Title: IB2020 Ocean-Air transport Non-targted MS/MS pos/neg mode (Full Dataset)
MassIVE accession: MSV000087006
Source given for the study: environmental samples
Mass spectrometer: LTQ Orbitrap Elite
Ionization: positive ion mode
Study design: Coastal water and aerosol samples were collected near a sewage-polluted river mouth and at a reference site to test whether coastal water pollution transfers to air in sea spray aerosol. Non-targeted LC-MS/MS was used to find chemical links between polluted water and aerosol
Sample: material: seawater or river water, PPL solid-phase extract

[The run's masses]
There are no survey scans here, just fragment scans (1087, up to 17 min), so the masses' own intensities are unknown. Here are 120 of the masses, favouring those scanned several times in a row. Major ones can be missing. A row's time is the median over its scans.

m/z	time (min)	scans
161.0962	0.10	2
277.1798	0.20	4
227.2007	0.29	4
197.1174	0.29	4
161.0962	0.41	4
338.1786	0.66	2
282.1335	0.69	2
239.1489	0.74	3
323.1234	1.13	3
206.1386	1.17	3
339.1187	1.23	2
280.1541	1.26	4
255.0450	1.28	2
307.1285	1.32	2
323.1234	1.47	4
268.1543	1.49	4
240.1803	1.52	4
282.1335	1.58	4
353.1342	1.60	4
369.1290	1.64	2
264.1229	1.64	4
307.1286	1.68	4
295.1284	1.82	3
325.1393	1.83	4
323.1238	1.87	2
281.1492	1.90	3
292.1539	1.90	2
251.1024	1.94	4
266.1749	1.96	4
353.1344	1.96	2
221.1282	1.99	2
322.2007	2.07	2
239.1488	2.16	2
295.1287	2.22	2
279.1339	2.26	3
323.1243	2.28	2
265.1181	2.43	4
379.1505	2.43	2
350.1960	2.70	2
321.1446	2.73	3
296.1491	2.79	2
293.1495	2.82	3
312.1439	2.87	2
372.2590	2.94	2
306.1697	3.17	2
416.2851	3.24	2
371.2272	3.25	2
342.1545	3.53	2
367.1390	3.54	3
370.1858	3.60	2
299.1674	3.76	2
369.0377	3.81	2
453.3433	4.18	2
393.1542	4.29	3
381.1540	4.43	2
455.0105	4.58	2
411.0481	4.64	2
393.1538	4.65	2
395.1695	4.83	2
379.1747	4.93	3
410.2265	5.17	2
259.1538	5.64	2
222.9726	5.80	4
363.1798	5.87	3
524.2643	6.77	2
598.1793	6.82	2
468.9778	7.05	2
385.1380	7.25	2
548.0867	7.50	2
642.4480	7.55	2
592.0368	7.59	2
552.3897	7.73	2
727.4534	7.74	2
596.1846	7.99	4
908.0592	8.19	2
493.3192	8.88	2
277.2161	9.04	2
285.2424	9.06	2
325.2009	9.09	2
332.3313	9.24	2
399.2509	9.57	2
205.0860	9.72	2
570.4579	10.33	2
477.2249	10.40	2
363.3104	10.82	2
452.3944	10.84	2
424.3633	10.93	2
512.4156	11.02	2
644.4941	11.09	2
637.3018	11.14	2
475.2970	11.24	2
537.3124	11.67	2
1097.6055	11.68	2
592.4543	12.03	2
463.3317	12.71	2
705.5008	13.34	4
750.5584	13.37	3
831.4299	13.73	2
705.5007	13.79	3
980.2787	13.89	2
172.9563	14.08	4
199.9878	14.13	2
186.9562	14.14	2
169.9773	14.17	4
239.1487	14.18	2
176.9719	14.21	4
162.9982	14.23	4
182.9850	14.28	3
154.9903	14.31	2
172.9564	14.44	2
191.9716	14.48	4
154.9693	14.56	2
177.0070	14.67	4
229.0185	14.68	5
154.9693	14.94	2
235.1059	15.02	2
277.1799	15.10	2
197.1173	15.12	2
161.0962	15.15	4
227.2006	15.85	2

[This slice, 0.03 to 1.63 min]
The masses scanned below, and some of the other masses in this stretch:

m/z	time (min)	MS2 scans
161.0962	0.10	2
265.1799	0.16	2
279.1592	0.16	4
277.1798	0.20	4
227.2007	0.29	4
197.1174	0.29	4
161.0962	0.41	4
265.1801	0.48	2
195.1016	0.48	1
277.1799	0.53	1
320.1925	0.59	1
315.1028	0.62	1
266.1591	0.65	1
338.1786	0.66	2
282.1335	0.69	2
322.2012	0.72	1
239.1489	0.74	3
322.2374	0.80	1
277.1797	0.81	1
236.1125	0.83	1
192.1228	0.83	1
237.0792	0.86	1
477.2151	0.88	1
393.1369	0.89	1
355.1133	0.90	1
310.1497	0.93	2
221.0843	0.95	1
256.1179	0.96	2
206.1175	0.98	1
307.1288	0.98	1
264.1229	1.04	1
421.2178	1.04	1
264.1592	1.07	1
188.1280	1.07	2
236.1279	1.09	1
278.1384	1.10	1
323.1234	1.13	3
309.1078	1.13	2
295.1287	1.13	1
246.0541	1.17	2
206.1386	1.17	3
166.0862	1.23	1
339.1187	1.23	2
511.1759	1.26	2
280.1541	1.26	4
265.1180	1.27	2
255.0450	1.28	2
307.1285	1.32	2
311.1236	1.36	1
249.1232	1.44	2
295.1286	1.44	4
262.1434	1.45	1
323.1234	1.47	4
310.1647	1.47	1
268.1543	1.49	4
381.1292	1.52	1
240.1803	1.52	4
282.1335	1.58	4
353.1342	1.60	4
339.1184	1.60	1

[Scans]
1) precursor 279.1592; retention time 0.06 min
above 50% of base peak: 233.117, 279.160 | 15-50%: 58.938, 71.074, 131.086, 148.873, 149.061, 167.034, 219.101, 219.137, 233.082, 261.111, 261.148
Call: Fragment formulas: 261.148 C16H21O3+, 233.117 C14H17O3+, 219.137 C14H19O2+, 167.034 C8H7O4+. Composition C16H23O4+; not identified further.

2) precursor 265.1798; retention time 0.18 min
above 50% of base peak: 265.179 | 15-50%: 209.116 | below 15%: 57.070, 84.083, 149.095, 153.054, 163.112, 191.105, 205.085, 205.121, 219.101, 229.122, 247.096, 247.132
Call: Assigned ions: 209.116 C12H17O3+, 205.121 C13H17O2+, 149.095 C10H13O+. Composition C16H25O3+; not identified further.
Ranked candidates for C16H24O3 [M+H]+:
  0.05 CCC=CCC1C(=O)C=CC1CC(=O)OC(C)CC
  0.03 5-butoxy-3-methoxy-2-(3-methylbut-2-enyl)phenol, CCCCOc1cc(O)c(CC=C(C)C)c(OC)c1
  0.03 CCC=CCC1C(=O)C=CC1CC(=O)OCCCC
  0.89 other

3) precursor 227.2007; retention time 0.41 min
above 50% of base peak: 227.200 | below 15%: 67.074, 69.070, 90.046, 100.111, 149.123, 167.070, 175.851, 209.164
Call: By mass alone: 69.070 C5H9+.

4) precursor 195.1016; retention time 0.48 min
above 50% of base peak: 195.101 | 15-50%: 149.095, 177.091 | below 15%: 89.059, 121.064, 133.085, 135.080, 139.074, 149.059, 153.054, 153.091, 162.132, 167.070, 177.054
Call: Peaks explained: 177.091 C11H13O2+, 167.070 C9H11O3+, 153.091 C9H13O2+, 149.095 C10H13O+, 149.059 C9H9O2+, 135.080 C9H11O+. C11H15O3+; most likely C11H14O3 as [M+H]+. No structure assigned.

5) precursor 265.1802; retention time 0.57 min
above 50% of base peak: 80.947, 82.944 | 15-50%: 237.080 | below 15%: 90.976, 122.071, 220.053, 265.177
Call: Composition C16H25O3+; not identified further. A better scan would help confirm this.

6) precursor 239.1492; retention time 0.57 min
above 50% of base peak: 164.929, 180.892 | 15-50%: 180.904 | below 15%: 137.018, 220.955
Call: Ion formula probably C10H23O6+. A better scan would help confirm this. Some main peaks are unassigned, so the spectrum may be mixed.

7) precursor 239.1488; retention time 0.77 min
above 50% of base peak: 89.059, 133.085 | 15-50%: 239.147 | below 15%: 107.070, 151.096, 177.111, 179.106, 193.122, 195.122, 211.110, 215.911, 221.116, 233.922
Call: Assigned product ions: 133.085 C6H13O3+, 107.070 C4H11O3+, 89.059 C4H9O2+. Tentatively pentaethylene glycol, OCCOCCOCCOCCOCCO (C10H22O6, [M+H]+). Likely class: Organooxygen compounds.
Ranked candidates for C10H22O6 [M+H]+:
  0.59 pentaethylene glycol, OCCOCCOCCOCCOCCO
  0.41 other

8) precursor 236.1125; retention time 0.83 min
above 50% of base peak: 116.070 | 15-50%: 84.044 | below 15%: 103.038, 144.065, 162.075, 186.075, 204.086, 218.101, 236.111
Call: Assigned product ions: 218.101 C9H16NO5+, 204.086 C8H14NO5+, 186.075 C8H12NO4+, 116.070 C5H10NO2+, 103.038 C4H7O3+, 84.044 C4H6NO+. C9H18NO6+; most likely C9H17NO6 as [M+H]+. No structure assigned.
Ranked candidates for C9H17NO6 [M+H]+:
  0.14 COC(=O)CCC(N)C(=O)OCC(O)CO (in silico)
  0.86 other

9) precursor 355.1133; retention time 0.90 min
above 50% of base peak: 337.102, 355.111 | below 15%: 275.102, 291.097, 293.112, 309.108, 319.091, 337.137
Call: C15H19N2O8+; most likely C15H18N2O8 as [M+H]+. No structure assigned.
Ranked candidates for C15H18N2O8 [M+H]+:
  0.08 O=C(O)CCCC(NC=CC1=CC(C(=O)O)=NC(C(=O)O)C1)C(=O)O (in silico)
  0.04 Nc1c(CC(=O)O)c(N)c(CC(=O)O)c(CC(=O)O)c1CCC(=O)O
  0.03 Nc1c(CCC(=O)O)c(CC(=O)O)c(N)c(CC(=O)O)c1CC(=O)O
  0.85 other

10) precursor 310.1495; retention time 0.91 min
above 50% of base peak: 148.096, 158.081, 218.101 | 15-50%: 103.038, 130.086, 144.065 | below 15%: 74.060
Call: Fragment formulas: 218.101 C9H16NO5+, 158.081 C7H12NO3+. C12H24NO8+; most likely C12H23NO8 as [M+H]+. No structure assigned.
Ranked candidates for C12H23NO8 [M+H]+:
  0.07 COC1OC(CC2(CO)NCC(O)C2O)C(O)C(O)C1O
  0.05 COC1OC(CN2CC(O)C(O)C2CO)C(O)C(O)C1O
  0.88 other

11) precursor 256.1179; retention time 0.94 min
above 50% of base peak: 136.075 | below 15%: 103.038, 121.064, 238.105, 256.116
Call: Fragments: 136.075 C8H10NO+, 103.038 C4H7O3+. C12H18NO5+; most likely C12H17NO5 as [M+H]+. No structure assigned. Likely class: Carboxylic acids and derivatives.
Ranked candidates for C12H17NO5 [M+H]+:
  0.26 NC(Cc1ccc(O)cc1)C(=O)OCC(O)CO
  0.04 1,2-dihydroxypropyl 2-amino-3-(3-hydroxyphenyl)propanoate, CC(O)C(O)OC(=O)C(N)Cc1cccc(O)c1
  0.04 NC(Cc1ccc(O)cc1)C(=O)OC(CO)CO (in silico)
  0.66 other

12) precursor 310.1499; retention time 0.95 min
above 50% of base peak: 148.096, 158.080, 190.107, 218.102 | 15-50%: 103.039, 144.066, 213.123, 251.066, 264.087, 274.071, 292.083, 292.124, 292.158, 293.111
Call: Mass differences fit C6H10O5 to 148.096. C12H24NO8+; most likely C12H23NO8 as [M+H]+. No structure assigned. A better scan would help confirm this.

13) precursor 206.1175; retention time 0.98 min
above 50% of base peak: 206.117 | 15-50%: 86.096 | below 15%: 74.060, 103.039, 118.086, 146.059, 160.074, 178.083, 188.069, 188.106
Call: Composition C12H16NO2+; not identified further.

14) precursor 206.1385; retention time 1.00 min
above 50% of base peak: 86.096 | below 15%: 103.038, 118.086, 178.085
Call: Fragment formulas: 118.086 C5H12NO2+, 86.096 C5H12N+. C9H20NO4+; most likely C9H19NO4 as [M+H]+. No structure assigned.
Ranked candidates for C9H19NO4 [M+H]+:
  0.07 2,3-dihydroxypropyl (2S)-2-amino-4-methylpentanoate, CC(C)CC(N)C(=O)OCC(O)CO (in silico)
  0.06 CCC(C)C(N)C(=O)OCC(O)CO (in silico)
  0.87 other

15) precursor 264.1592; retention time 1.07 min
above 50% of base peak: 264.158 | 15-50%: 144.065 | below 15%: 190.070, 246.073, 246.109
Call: Composition C15H22NO3+; not identified further.

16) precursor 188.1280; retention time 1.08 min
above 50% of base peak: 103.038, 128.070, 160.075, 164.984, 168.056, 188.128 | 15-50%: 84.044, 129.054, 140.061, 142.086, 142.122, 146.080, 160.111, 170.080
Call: Mass differences fit C3H6 to 146.080, CH2O2 to 142.122, C2H6O to 142.086, C3H9N to 129.054. Fragment formulas: 146.080 C6H12NO3+, 142.122 C8H16NO+, 142.086 C7H12NO2+, 128.070 C6H10NO2+, 103.038 C4H7O3+, 84.044 C4H6NO+. Ion formula probably C9H18NO3+.

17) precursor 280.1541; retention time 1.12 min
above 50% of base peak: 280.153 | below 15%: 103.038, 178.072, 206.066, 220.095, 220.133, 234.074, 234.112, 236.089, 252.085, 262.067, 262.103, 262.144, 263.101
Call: Mass differences fit C2H6O to 234.112, C2H4O2 to 220.133. Ion formula probably C15H22NO4+. A better scan would help confirm this.

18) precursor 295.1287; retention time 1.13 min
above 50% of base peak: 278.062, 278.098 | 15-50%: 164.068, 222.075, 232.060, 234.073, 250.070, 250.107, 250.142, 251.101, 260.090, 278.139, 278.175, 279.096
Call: Mass differences fit CH3NO to 250.107, C2H7N to 250.070. Ion formula probably C14H19N2O5+.

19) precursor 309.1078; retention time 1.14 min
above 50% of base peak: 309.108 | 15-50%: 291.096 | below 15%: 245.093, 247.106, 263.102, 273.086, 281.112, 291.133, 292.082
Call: Fragments: 291.096 C14H15N2O5+, 273.086 C14H13N2O4+, 263.102 C13H15N2O4+. Composition C14H17N2O6+; not identified further.
Ranked candidates:
  0.21 Indicaxanthin, O=C([O-])C1=CC(=CC=[N+]2CCCC2C(=O)O)CC(C(=O)O)N1 as [M+H]+
  0.04 O=C(O)C1=NC(C(=O)O)CC(C=CNC(CCCO)C(=O)O)=C1 as [M+H-H2O]+
  0.75 other

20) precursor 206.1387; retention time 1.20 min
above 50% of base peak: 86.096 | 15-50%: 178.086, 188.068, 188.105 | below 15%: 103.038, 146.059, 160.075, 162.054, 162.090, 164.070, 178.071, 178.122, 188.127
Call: Fragments: 188.127 C9H18NO3+, 103.038 C4H7O3+, 86.096 C5H12N+. C9H20NO4+; most likely C9H19NO4 as [M+H]+. No structure assigned.

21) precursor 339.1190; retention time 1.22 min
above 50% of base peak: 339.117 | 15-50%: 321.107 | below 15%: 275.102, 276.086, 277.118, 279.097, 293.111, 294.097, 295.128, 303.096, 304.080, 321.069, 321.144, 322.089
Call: Mass differences fit H2O to 321.107, 2 H2O to 303.096, C2H4O2 to 279.097, CH2O2 + H2O to 275.102. Fragment formulas: 321.107 C15H17N2O6+, 293.111 C14H17N2O5+. C15H19N2O7+; most likely C15H18N2O7 as [M+H]+. No structure assigned.

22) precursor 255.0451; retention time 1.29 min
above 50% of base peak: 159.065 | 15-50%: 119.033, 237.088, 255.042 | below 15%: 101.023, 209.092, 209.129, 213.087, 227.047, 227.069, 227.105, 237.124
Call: By mass alone: 159.065 C7H11O4+, 119.033 C4H7O4+, 101.023 C4H5O3+.

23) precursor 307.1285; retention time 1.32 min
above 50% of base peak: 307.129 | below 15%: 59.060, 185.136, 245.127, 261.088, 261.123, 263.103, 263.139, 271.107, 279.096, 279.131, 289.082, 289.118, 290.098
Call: Mass differences fit C2H4 to 279.096, CH2O2 to 261.123. Composition C15H19N2O5+; not identified further.

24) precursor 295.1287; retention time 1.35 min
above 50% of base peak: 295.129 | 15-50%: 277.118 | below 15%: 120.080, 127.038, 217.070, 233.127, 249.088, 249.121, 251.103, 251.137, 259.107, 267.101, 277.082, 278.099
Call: Mass differences fit H2O to 277.118, 2 H2O to 259.107, CH2O2 to 249.121. Composition C14H19N2O5+; not identified further.

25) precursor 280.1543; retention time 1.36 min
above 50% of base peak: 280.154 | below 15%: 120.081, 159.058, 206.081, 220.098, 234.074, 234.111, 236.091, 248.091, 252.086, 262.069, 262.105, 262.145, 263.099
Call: Mass differences fit C2H6O to 234.111. Composition C15H22NO4+; not identified further. Another ion of the same compound would help confirm this.

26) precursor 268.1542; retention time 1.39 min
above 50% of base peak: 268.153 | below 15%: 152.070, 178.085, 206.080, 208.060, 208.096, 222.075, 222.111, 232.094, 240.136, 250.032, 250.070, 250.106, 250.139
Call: Ion formula probably C14H22NO4+. Another ion of the same compound would help confirm this.

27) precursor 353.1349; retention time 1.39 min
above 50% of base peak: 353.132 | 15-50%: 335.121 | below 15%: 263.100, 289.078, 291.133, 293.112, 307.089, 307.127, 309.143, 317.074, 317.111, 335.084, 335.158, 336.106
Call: Mass differences fit NH3 to 336.106, C2H4O2 to 293.112. Ion formula probably C16H21N2O7+. A better scan would help confirm this.

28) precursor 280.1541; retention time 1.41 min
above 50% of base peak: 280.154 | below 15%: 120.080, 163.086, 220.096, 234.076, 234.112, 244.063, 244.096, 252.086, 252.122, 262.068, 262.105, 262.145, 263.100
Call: Mass differences fit C2H4 to 252.122, C2H6O to 234.112. Composition C15H22NO4+; not identified further. Another ion of the same compound would help confirm this.

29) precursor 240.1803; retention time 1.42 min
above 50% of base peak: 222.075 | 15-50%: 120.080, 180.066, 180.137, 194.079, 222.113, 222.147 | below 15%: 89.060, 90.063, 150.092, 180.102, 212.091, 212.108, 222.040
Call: Composition C10H26NO5+; not identified further. A better scan would help confirm this.

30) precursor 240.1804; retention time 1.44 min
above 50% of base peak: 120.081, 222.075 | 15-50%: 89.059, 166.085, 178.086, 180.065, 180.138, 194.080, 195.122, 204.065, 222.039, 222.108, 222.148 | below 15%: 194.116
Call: Mass differences fit C2H7N to 195.122. Composition C10H26NO5+; not identified further. A better scan would help confirm this.

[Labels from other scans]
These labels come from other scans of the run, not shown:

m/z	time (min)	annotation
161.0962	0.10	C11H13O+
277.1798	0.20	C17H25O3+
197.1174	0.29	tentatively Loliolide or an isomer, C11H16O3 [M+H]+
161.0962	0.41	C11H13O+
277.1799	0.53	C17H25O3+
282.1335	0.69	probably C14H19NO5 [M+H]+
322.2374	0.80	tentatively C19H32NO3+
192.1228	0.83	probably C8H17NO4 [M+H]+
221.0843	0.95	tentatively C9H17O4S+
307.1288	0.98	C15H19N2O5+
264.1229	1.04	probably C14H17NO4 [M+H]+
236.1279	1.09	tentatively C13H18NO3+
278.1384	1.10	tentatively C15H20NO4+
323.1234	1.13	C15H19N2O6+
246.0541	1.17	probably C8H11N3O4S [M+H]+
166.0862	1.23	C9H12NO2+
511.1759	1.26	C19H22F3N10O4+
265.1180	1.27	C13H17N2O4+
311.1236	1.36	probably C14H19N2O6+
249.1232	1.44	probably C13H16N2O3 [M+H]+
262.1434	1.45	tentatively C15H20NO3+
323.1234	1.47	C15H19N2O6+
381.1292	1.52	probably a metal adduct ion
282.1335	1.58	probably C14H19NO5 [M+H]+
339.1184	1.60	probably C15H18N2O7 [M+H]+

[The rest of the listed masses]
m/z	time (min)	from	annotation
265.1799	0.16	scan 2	C16H25O3+
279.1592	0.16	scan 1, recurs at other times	C16H23O4+ (perhaps background, or a peak's tail)
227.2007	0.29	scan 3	unassigned
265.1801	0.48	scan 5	probably C16H25O3+
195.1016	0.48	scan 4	probably C11H14O3 [M+H]+
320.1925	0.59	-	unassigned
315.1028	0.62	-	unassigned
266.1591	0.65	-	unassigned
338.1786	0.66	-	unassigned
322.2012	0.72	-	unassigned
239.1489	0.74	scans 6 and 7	tentatively pentaethylene glycol, C10H22O6 [M+H]+, usually a lab contaminant
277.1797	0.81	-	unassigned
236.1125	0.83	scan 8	probably C9H17NO6 [M+H]+
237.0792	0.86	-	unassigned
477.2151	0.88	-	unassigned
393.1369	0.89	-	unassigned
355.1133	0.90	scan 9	probably C15H18N2O8 [M+H]+
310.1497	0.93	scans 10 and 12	probably C12H23NO8 [M+H]+
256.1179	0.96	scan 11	probably C12H17NO5 [M+H]+
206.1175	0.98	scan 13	C12H16NO2+
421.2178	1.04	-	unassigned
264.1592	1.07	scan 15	C15H22NO3+
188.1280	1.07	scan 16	tentatively C9H18NO3+
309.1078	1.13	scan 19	C14H17N2O6+
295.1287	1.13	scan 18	tentatively C14H19N2O5+
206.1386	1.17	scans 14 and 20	probably C9H19NO4 [M+H]+
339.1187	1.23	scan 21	probably C15H18N2O7 [M+H]+
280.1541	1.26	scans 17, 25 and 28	tentatively C15H22NO4+
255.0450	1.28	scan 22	unassigned
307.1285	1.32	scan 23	probably C15H19N2O5+
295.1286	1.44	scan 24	probably C14H19N2O5+
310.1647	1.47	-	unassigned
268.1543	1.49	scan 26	tentatively C14H22NO4+
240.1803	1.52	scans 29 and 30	probably C10H26NO5+
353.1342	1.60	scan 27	tentatively C16H21N2O7+